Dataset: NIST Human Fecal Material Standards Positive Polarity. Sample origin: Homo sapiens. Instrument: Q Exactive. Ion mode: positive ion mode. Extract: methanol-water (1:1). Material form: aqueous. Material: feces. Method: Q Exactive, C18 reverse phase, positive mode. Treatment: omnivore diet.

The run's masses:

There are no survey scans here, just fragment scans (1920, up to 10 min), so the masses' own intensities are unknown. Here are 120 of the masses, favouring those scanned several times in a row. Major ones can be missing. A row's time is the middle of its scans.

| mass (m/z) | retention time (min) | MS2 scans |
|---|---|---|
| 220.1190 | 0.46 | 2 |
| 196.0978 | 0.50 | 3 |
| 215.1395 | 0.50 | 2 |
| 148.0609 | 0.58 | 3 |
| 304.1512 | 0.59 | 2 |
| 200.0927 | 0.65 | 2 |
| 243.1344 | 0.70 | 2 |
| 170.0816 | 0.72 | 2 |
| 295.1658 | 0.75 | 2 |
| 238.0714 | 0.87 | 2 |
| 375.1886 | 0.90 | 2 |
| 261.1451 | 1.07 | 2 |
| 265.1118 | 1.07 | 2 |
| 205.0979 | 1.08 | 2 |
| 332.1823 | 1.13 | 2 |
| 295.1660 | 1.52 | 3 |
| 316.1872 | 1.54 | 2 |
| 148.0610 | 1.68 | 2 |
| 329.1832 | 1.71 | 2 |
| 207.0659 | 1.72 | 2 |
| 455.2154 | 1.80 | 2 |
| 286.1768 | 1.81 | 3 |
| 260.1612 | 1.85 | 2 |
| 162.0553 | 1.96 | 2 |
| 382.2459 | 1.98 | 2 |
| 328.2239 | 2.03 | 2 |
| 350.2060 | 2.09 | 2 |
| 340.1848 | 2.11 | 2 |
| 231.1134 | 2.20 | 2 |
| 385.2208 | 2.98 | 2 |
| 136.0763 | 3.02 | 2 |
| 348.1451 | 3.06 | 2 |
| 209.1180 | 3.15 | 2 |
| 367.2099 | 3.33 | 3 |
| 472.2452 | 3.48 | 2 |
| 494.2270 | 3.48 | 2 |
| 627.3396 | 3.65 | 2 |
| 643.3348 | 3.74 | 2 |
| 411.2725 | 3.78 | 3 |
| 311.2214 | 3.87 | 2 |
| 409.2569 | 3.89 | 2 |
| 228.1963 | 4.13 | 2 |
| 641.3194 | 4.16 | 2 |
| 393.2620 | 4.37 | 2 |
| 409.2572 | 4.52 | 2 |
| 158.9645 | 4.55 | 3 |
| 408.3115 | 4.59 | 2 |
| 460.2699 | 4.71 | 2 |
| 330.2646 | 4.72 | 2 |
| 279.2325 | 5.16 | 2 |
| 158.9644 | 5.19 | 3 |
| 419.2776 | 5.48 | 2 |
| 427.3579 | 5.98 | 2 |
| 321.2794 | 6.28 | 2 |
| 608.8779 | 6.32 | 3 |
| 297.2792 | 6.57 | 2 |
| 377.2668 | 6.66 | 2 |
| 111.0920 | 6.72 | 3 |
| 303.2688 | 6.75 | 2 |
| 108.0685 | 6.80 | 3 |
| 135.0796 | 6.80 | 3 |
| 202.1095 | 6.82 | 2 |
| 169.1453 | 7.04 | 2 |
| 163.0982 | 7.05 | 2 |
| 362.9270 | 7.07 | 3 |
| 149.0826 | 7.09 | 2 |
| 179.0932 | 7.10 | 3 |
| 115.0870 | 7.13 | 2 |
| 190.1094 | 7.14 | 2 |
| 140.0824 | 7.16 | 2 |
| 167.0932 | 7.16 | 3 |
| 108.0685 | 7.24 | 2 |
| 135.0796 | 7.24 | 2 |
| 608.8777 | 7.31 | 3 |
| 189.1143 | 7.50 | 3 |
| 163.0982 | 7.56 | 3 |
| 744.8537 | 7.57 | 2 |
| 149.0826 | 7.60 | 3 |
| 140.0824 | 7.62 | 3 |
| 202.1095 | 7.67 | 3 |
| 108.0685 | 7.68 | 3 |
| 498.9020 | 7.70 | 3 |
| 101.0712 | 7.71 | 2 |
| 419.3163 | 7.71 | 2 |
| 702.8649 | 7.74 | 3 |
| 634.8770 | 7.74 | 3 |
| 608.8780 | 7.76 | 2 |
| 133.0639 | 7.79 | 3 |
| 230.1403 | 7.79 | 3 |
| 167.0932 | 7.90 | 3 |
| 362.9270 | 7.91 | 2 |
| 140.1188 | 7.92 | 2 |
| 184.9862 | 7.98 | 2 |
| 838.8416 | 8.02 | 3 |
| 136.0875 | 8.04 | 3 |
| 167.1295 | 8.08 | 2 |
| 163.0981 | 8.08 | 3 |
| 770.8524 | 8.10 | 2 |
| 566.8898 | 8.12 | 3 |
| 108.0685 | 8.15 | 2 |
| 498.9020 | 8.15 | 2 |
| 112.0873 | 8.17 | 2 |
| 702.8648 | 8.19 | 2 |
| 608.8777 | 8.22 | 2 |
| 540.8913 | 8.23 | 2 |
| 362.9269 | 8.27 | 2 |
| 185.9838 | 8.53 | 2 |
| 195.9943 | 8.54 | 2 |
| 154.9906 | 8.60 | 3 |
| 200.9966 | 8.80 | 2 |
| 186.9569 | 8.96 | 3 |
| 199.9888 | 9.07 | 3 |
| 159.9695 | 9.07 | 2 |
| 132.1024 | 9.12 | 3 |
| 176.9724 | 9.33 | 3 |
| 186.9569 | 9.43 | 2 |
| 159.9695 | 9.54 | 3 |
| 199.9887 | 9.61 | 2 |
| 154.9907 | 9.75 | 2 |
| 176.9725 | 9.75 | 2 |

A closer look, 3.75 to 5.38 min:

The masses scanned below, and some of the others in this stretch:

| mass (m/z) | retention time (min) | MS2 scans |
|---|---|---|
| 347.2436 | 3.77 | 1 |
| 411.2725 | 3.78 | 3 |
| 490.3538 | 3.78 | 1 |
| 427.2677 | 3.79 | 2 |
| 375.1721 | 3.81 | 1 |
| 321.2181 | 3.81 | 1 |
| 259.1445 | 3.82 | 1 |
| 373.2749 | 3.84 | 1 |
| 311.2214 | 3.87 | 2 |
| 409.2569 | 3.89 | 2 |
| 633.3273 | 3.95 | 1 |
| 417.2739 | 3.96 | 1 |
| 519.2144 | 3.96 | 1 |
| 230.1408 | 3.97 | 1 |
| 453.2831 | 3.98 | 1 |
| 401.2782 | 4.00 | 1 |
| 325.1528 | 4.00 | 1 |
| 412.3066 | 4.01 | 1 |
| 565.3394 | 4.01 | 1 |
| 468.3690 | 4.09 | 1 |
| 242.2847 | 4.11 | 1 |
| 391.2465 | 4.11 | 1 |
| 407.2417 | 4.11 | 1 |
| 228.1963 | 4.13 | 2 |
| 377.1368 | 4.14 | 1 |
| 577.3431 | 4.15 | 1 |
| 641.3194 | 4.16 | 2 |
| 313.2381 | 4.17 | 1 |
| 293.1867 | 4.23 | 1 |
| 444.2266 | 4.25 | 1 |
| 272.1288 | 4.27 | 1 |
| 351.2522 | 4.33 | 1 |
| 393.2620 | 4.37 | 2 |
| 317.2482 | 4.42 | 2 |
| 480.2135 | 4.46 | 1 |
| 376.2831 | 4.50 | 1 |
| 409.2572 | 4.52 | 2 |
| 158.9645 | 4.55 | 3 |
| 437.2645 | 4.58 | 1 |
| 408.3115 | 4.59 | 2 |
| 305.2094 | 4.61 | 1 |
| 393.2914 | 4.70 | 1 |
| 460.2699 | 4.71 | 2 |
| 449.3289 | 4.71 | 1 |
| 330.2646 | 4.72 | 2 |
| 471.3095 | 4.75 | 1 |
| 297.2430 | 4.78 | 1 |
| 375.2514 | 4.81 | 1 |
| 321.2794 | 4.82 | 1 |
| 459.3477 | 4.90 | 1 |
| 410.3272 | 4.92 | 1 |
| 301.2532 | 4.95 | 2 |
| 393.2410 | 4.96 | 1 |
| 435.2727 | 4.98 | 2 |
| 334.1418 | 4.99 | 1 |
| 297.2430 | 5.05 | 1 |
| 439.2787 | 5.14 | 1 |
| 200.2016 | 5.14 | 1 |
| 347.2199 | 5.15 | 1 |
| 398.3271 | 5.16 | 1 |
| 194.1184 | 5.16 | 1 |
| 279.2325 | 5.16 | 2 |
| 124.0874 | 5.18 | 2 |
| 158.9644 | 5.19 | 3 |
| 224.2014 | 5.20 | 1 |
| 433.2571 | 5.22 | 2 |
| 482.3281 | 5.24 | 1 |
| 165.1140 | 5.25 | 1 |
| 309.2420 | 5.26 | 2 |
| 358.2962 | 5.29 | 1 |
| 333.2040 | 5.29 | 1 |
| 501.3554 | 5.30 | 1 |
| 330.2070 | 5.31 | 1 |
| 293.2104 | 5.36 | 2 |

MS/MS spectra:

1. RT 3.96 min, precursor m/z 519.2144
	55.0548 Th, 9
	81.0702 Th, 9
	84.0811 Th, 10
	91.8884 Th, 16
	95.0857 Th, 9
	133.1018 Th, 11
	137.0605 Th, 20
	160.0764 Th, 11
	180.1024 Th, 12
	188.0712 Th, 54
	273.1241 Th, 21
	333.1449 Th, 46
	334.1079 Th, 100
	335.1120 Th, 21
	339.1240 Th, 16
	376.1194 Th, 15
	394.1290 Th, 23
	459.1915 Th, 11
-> Low-mass fragments fit 137.0605 C8H9O2+, 133.1018 C10H13+, 95.0857 C7H11+, 84.0811 C5H10N+, 81.0702 C6H9+, 55.0548 C4H7+. Ranked ion formulas (unconfirmed): C29H31N2O7+ 0.16.

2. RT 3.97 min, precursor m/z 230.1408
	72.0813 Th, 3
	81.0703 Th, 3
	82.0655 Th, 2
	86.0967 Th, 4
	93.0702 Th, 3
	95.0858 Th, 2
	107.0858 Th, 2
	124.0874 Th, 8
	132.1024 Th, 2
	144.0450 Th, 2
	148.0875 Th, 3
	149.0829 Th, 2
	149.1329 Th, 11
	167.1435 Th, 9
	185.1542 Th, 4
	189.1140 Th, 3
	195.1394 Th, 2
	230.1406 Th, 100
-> Composition C12H16N5+; not identified further. Class: Diazines. This scan alone may not settle the call.
Annotated peaks: m/z 72.0813 C4H10N+; m/z 81.0703 C6H9+; m/z 82.0655 C5H8N+; m/z 86.0967 C5H12N+; m/z 93.0702 C7H9+; m/z 95.0858 C7H11+; m/z 107.0858 C8H11+; m/z 124.0874 C6H10N3+; m/z 148.0875 C8H10N3+; m/z 149.0829 C7H9N4+; m/z 189.1140 C10H13N4+; m/z 230.1406 C12H16N5+ precursor

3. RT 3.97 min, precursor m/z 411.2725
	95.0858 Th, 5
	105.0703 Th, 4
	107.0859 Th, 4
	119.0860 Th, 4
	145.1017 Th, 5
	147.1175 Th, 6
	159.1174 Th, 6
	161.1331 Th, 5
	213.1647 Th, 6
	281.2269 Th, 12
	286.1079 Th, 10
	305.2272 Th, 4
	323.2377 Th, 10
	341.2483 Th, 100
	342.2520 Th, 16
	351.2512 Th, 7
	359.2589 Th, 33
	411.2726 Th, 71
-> Ion formula probably C21H40NaO6+. This scan alone may not settle the call.

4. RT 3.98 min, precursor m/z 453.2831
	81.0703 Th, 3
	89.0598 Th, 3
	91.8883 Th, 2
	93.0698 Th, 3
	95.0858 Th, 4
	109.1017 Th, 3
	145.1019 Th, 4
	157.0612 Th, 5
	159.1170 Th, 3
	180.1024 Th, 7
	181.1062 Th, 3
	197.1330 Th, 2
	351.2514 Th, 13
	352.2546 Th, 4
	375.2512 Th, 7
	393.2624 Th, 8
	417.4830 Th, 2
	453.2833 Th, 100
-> Losses from the precursor: C2H4O2 to 393.2624. Low-mass fragments fit 159.1170 C12H15+, 157.0612 C6H9N2O3+, 145.1019 C11H13+, 109.1017 C8H13+, 95.0858 C7H11+, 93.0698 C7H9+, 89.0598 C4H9O2+, 81.0703 C6H9+. Possible markers: 89.0598 (polyethylene glycol unit).

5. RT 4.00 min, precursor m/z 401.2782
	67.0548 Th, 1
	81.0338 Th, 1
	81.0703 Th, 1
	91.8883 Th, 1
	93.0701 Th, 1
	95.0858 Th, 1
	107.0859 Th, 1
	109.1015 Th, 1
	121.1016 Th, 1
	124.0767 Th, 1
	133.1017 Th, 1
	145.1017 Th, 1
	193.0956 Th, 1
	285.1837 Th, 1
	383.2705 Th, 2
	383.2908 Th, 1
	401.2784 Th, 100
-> Ion formula probably C22H38N2NaO3+. This scan alone may not settle the call.
Annotated peaks: m/z 67.0548 C5H7+; m/z 81.0338 C5H5O+; m/z 81.0703 C6H9+; m/z 93.0701 C7H9+; m/z 95.0858 C7H11+; m/z 107.0859 C8H11+; m/z 109.1015 C8H13+; m/z 121.1016 C9H13+; m/z 124.0767 C7H10NO+; m/z 133.1017 C10H13+; m/z 145.1017 C11H13+; m/z 193.0956 C8H14N2NaO2+; m/z 285.1837 C17H26NaO2+; m/z 401.2784 C22H38N2NaO3+ precursor
Structure candidates for C22H38N2O3 [M+Na]+, most likely first: CC(=O)NC1CCC2(C)CCC(C(C)C(=O)NC3CCCC3)C(O)C2C1C, p=22%; CC(C)NC(=O)C(C)C1CCC2(C)CCC(NC(=O)C3CC3)C(C)C2C1O, p=10%; CC(=O)NC1CCC2(C)CCC(C(C)C(=O)N3CCCCC3)C(O)C2C1C, p=9%; something else, p=59%

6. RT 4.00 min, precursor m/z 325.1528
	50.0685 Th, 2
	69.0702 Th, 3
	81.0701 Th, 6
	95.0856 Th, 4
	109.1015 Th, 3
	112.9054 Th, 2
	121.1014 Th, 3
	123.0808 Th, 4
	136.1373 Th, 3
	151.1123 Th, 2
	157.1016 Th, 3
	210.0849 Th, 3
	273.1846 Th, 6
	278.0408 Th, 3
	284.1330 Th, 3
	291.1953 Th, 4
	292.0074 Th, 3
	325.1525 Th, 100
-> Composition C17H22N2NaO3+; not identified further. This ion alone may not settle the call.

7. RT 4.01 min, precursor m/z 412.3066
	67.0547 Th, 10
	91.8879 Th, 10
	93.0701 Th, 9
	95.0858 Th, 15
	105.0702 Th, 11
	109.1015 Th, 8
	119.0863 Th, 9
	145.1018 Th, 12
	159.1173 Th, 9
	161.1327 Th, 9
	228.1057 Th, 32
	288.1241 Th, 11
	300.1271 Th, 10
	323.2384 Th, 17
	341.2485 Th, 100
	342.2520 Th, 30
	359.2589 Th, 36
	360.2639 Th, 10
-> [M+NH4]+ of C23H38O5; probably Norcholic acid, CC(CC(=O)O)C1CCC2C3C(O)CC4CC(O)CCC4(C)C3CC(O)C12C or a near isomer.
Annotated peaks: m/z 67.0547 C5H7+; m/z 93.0701 C7H9+; m/z 95.0858 C7H11+; m/z 105.0702 C8H9+; m/z 109.1015 C8H13+; m/z 119.0863 C9H11+; m/z 145.1018 C11H13+; m/z 159.1173 C12H15+; m/z 161.1327 C12H17+; m/z 323.2384 C23H31O+; m/z 341.2485 C23H33O2+; m/z 359.2589 C23H35O3+
Structure candidates for C23H38O5 [M+NH4]+, most likely first: Norcholic acid, CC(CC(=O)O)C1CCC2C3C(O)CC4CC(O)CCC4(C)C3CC(O)C12C, p=49%; CC(CCC(=O)O)C1CCC2C1C(O)CC1C2C(O)CC2CC(O)CCC21C, p=8%; CC(CCC(=O)O)C1CCC2C3C(O)CC4CC(O)CCC4C3CC(O)C12C, p=5%; Noravicholic acid, CC(CC(=O)O)C1C(O)CC2C3C(O)CC4CC(O)CCC4(C)C3CCC21C, p=4%; CC(CCC(=O)O)C1C(O)CC2C1CCC1C2C(O)CC2CC(O)CCC21C, p=4%; something else, p=30%

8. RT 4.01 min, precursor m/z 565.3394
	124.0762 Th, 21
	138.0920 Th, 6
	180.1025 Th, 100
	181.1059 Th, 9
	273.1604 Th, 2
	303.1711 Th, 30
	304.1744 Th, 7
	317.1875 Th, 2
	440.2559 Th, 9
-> Ion formula probably C32H45N4O5+. This ion alone may not settle the call.
Annotated peaks: m/z 124.0762 C7H10NO+; m/z 138.0920 C8H12NO+; m/z 180.1025 C10H14NO2+; m/z 303.1711 C17H23N2O3+; m/z 440.2559 C25H34N3O4+

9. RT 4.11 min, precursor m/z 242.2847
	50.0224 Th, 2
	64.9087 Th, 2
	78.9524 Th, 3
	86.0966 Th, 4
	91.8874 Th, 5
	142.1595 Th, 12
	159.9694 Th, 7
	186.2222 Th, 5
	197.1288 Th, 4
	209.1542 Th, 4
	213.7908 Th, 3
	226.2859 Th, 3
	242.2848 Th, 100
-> Composition C16H36N+; not identified further.

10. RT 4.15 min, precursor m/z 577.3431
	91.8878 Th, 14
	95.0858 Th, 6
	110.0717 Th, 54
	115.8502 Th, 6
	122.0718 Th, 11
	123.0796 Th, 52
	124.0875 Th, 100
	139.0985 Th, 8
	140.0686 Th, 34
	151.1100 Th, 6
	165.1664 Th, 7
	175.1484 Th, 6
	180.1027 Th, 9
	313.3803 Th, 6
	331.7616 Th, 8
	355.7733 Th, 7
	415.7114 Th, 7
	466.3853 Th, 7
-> Low-mass fragments fit 139.0985 C6H11N4+, 124.0875 C6H10N3+, 122.0718 C6H8N3+, 110.0717 C5H8N3+, 95.0858 C7H11+. Possible markers: 110.0717 (histidine immonium).

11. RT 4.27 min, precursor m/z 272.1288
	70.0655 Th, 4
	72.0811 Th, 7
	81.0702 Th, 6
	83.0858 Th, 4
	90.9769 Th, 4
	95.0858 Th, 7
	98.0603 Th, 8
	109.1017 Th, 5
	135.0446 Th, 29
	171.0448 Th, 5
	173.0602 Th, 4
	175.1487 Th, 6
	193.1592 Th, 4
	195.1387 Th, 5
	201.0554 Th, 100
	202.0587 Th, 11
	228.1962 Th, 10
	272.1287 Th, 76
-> Ion formula probably C16H18NO3+. The call may need more than this one scan.
Annotated peaks: m/z 70.0655 C4H8N+; m/z 72.0811 C4H10N+; m/z 81.0702 C6H9+; m/z 83.0858 C6H11+; m/z 95.0858 C7H11+; m/z 98.0603 C5H8NO+; m/z 109.1017 C8H13+; m/z 135.0446 C8H7O2+; m/z 171.0448 C11H7O2+; m/z 173.0602 C11H9O2+; m/z 201.0554 C12H9O3+; m/z 272.1287 C16H18NO3+ precursor

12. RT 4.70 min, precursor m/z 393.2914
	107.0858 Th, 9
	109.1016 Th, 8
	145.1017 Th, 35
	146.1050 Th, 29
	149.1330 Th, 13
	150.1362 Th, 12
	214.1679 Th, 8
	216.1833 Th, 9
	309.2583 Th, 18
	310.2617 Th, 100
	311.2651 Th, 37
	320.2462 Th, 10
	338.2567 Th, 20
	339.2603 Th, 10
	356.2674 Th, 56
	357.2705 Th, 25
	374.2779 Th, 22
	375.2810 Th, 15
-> Losses from the precursor: H2O to 375.2810, 3 H2O to 339.2603. Low-mass fragments fit 149.1330 C11H17+, 145.1017 C11H13+, 109.1016 C8H13+, 107.0858 C8H11+.

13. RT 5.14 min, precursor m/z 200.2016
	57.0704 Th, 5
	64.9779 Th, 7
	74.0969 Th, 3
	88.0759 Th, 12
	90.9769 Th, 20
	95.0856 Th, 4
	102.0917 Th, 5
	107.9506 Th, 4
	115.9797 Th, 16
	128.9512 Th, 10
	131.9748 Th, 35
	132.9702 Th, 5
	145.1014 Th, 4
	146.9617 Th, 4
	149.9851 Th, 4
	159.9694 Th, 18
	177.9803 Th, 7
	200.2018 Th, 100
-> Likely inorganic or metal-containing ion.

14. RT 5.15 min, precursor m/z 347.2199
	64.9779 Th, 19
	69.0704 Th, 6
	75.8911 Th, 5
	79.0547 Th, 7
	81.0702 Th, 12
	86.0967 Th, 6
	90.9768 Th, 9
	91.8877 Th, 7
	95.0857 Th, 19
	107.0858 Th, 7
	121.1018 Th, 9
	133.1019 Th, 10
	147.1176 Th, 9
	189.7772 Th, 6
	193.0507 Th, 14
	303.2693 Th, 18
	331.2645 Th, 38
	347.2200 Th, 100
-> Low-mass fragments fit 147.1176 C11H15+, 133.1019 C10H13+, 121.1018 C9H13+, 107.0858 C8H11+, 95.0857 C7H11+, 86.0967 C5H12N+, 81.0702 C6H9+, 79.0547 C6H7+, 69.0704 C5H9+. Possible markers: 86.0967 (leucine or isoleucine immonium).

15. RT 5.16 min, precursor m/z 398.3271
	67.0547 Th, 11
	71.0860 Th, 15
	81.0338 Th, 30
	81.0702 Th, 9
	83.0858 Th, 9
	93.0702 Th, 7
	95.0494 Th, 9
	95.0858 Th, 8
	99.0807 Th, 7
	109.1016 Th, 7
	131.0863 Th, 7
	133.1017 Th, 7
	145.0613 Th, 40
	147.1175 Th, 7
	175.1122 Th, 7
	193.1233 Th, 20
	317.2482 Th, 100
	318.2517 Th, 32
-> Ion formula probably C23H44NO4+.
Annotated peaks: m/z 67.0547 C5H7+; m/z 71.0860 C5H11+; m/z 81.0338 C5H5O+; m/z 81.0702 C6H9+; m/z 83.0858 C6H11+; m/z 93.0702 C7H9+; m/z 95.0494 C6H7O+; m/z 95.0858 C7H11+; m/z 99.0807 C6H11O+; m/z 109.1016 C8H13+; m/z 131.0863 C10H11+; m/z 133.1017 C10H13+; m/z 147.1175 C11H15+; m/z 175.1122 C12H15O+; m/z 193.1233 C12H17O2+; m/z 317.2482 C21H33O2+

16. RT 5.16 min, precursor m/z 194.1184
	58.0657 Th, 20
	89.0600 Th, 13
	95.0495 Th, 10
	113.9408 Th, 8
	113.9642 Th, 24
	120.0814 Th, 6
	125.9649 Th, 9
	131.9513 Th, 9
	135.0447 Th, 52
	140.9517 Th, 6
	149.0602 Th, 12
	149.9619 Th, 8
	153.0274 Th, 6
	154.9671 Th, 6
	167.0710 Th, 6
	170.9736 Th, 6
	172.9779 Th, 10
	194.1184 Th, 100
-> Ion formula probably C11H16NO2+.
Annotated peaks: m/z 58.0657 C3H8N+; m/z 95.0495 C6H7O+; m/z 120.0814 C8H10N+; m/z 135.0447 C8H7O2+; m/z 149.0602 C9H9O2+; m/z 194.1184 C11H16NO2+ precursor

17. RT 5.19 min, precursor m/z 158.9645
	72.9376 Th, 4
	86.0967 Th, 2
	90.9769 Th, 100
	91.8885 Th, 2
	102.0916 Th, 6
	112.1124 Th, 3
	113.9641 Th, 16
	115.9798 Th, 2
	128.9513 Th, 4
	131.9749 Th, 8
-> Likely salt cluster ion.

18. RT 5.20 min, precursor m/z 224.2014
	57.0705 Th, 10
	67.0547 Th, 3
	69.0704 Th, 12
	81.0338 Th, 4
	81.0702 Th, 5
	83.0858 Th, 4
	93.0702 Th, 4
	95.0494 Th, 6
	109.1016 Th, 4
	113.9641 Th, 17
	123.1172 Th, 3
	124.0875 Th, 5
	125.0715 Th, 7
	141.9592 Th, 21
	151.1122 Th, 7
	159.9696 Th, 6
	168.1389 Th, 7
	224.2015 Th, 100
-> Composition C14H26NO+; not identified further.
Annotated peaks: m/z 57.0705 C4H9+; m/z 67.0547 C5H7+; m/z 69.0704 C5H9+; m/z 81.0338 C5H5O+; m/z 81.0702 C6H9+; m/z 83.0858 C6H11+; m/z 93.0702 C7H9+; m/z 95.0494 C6H7O+; m/z 109.1016 C8H13+; m/z 123.1172 C9H15+; m/z 151.1122 C10H15O+; m/z 168.1389 C10H18NO+; m/z 224.2015 C14H26NO+ precursor

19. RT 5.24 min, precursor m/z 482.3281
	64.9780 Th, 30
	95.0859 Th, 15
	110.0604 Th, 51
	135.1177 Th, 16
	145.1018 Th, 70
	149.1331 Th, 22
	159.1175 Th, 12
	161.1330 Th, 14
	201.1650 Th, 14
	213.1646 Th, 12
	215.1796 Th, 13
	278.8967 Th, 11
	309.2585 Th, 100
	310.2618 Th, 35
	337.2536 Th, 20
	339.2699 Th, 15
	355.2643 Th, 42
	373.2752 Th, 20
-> Ion C30H44NO4+, likely [M+H]+ of C30H43NO4; structure open.
Annotated peaks: m/z 95.0859 C7H11+; m/z 110.0604 C6H8NO+; m/z 135.1177 C10H15+; m/z 145.1018 C11H13+; m/z 149.1331 C11H17+; m/z 159.1175 C12H15+; m/z 161.1330 C12H17+; m/z 201.1650 C15H21+; m/z 213.1646 C16H21+; m/z 215.1796 C16H23+; m/z 309.2585 C23H33+; m/z 337.2536 C24H33O+; m/z 339.2699 C24H35O+; m/z 355.2643 C24H35O2+; m/z 373.2752 C24H37O3+
Structure candidates for C30H43NO4 [M+H]+, most likely first: CC(CCC(=O)Nc1ccccc1O)C1CCC2C3CCC4CC(O)CCC4(C)C3CC(=O)C12C (in silico), p=7%; CC(CCC(=O)Nc1ccc(O)cc1)C1CCC2C3CCC4CC(O)CCC4(C)C3CC(=O)C12C (in silico), p=6%; something else, p=87%

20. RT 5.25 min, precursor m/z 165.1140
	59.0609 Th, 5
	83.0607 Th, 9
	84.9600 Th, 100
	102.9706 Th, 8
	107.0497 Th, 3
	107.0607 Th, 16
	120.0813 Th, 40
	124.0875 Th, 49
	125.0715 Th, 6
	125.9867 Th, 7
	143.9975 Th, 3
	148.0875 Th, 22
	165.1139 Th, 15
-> Ion formula probably C8H13N4+. The call may need more than this one scan.

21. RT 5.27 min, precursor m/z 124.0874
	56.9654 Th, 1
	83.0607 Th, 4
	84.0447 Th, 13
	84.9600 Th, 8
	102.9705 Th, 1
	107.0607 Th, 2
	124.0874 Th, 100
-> Ion formula probably C6H10N3+.

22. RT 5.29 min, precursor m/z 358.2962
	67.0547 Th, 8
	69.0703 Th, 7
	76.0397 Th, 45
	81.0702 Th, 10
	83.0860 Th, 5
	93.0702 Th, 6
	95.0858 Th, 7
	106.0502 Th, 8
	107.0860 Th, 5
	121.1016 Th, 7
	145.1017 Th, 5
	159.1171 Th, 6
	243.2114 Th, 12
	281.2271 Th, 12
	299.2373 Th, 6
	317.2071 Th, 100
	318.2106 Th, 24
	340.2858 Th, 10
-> Composition C20H40NO4+; not identified further. Much of the strong signal is not assigned to this ion.

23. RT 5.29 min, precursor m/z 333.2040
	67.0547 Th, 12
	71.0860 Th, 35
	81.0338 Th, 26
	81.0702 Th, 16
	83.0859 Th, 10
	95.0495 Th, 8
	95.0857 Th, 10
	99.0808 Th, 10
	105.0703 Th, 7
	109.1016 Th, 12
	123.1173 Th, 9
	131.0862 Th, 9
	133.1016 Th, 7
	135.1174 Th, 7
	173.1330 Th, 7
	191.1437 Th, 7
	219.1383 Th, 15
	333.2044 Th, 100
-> Low-mass fragments fit 135.1174 C10H15+, 133.1016 C10H13+, 131.0862 C10H11+, 123.1173 C9H15+, 109.1016 C8H13+, 105.0703 C8H9+, 99.0808 C6H11O+, 95.0857 C7H11+, 95.0495 C6H7O+, 83.0859 C6H11+, 81.0702 C6H9+, 81.0338 C5H5O+, 71.0860 C5H11+, 67.0547 C5H7+. Ranked ion formulas (unconfirmed): C18H30NaO4+ 0.22.

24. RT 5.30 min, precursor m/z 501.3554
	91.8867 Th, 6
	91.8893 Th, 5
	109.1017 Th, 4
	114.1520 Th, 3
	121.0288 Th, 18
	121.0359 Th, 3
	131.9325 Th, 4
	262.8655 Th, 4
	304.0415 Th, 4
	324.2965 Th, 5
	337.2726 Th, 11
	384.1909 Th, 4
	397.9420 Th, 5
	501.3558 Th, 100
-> Ion formula probably C29H50NaO5+. This ion alone may not settle the call.

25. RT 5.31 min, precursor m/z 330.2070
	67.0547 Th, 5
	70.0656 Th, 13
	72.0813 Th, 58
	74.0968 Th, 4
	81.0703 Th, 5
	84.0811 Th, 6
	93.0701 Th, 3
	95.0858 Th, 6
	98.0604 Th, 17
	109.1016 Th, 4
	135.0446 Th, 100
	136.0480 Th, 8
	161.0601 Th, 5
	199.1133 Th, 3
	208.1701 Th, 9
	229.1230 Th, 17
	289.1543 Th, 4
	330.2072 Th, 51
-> Tentatively Piperamide-C9:1, O=C(CCCCCCC=Cc1ccc2c(c1)OCO2)N1CCCC1 (C20H27NO3, [M+H]+). Class: Benzodioxoles.
Annotated peaks: m/z 67.0547 C5H7+; m/z 70.0656 C4H8N+; m/z 72.0813 C4H10N+; m/z 74.0968 C4H12N+; m/z 81.0703 C6H9+; m/z 84.0811 C5H10N+; m/z 95.0858 C7H11+; m/z 98.0604 C5H8NO+; m/z 109.1016 C8H13+; m/z 135.0446 C8H7O2+; m/z 161.0601 C10H9O2+; m/z 208.1701 C13H22NO+; m/z 229.1230 C15H17O2+; m/z 330.2072 C20H28NO3+ precursor
Structure candidates for C20H27NO3 [M+H]+, most likely first: Piperamide-C9:1, O=C(CCCCCCC=Cc1ccc2c(c1)OCO2)N1CCCC1, p=65%; something else, p=35%

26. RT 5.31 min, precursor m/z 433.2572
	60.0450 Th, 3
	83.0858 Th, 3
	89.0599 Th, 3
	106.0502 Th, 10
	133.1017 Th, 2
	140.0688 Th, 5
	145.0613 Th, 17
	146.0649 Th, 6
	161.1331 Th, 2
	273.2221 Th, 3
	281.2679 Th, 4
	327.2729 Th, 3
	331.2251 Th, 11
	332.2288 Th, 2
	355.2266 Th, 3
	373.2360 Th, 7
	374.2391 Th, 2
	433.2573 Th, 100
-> Ion formula probably C23H38NaO6+. This scan alone may not settle the call.

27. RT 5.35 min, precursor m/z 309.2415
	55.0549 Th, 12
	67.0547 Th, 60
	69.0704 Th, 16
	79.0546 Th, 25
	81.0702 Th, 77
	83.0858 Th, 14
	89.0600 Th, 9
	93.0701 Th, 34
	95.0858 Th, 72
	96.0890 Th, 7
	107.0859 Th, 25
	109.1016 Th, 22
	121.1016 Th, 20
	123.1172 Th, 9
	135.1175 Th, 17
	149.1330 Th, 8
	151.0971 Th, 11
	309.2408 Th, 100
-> Low-mass fragments fit 149.1330 C11H17+, 135.1175 C10H15+, 123.1172 C9H15+, 121.1016 C9H13+, 109.1016 C8H13+, 107.0859 C8H11+, 95.0858 C7H11+, 93.0701 C7H9+, 89.0600 C4H9O2+, 83.0858 C6H11+, 81.0702 C6H9+, 79.0546 C6H7+, 69.0704 C5H9+, 67.0547 C5H7+, 55.0549 C4H7+.

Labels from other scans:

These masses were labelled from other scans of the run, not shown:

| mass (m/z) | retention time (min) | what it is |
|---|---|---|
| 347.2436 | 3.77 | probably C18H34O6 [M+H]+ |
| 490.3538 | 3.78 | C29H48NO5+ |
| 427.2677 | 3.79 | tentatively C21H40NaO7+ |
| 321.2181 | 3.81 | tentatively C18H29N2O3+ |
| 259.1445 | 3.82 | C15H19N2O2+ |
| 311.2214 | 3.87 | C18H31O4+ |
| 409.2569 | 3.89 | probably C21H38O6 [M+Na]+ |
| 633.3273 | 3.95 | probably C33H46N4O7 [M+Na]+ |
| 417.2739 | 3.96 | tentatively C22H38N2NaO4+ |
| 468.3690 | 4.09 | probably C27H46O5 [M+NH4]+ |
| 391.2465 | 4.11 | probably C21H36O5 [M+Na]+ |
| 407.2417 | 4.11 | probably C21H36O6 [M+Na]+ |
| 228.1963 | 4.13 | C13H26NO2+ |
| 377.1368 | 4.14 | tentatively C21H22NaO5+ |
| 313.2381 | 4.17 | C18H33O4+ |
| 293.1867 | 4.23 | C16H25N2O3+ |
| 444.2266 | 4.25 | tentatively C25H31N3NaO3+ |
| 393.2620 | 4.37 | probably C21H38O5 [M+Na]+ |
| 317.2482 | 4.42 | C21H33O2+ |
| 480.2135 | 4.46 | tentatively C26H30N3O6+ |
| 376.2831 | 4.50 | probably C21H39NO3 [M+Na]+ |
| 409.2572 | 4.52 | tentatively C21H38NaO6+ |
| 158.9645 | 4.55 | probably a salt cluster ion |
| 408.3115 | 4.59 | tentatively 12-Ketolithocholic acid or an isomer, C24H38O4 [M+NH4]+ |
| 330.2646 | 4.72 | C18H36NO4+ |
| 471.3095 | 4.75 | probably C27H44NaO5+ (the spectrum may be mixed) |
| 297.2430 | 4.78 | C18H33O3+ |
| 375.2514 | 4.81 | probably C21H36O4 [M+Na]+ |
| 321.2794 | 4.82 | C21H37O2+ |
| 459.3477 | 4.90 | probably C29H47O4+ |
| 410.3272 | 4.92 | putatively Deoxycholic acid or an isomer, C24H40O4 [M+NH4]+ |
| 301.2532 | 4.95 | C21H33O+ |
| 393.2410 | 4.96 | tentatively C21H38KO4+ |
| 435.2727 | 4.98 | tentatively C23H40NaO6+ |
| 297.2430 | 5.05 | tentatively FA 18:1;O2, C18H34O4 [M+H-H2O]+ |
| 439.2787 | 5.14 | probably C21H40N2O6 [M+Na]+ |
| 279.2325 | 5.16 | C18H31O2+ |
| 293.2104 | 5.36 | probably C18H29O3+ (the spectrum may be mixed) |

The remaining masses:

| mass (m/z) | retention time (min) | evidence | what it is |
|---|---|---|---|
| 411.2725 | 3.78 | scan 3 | tentatively C21H40NaO6+ |
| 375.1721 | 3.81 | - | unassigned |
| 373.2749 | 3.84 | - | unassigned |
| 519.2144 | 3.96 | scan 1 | unassigned |
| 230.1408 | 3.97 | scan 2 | probably C12H16N5+ |
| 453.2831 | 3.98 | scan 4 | unassigned |
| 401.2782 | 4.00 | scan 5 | tentatively C22H38N2NaO3+ |
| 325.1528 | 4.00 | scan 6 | probably C17H22N2NaO3+ |
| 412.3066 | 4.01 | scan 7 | likely Norcholic acid or an isomer, C23H38O5 [M+NH4]+ |
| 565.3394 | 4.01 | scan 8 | tentatively C32H45N4O5+ |
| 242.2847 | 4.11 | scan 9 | probably C16H36N+ |
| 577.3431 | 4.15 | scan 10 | unassigned |
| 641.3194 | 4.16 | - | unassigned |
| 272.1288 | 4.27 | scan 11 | tentatively C16H18NO3+ |
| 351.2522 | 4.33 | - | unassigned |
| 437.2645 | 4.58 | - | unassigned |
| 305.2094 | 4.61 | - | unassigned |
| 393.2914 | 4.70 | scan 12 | unassigned |
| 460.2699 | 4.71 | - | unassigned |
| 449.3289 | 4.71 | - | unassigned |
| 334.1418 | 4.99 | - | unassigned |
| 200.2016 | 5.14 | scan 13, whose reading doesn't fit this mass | unassigned |
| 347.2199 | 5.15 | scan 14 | unassigned |
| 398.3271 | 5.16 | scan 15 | tentatively C23H44NO4+ |
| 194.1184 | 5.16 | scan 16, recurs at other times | tentatively C11H16NO2+ (perhaps background, or a peak's tail) |
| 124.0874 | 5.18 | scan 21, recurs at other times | tentatively C6H10N3+ (perhaps background, or a peak's tail) |
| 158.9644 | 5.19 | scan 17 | probably a salt cluster ion |
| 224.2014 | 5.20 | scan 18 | C14H26NO+ |
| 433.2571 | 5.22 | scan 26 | tentatively C23H38NaO6+ |
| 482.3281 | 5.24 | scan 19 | probably C30H43NO4 [M+H]+ |
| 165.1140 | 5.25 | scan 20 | tentatively C8H13N4+ |
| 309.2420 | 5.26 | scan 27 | unassigned |
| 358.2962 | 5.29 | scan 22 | probably C20H40NO4+ (the spectrum may be mixed) |
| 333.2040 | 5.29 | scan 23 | unassigned |
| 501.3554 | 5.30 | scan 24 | tentatively C29H50NaO5+ |
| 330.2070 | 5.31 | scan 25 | tentatively Piperamide-C9:1, C20H27NO3 [M+H]+ |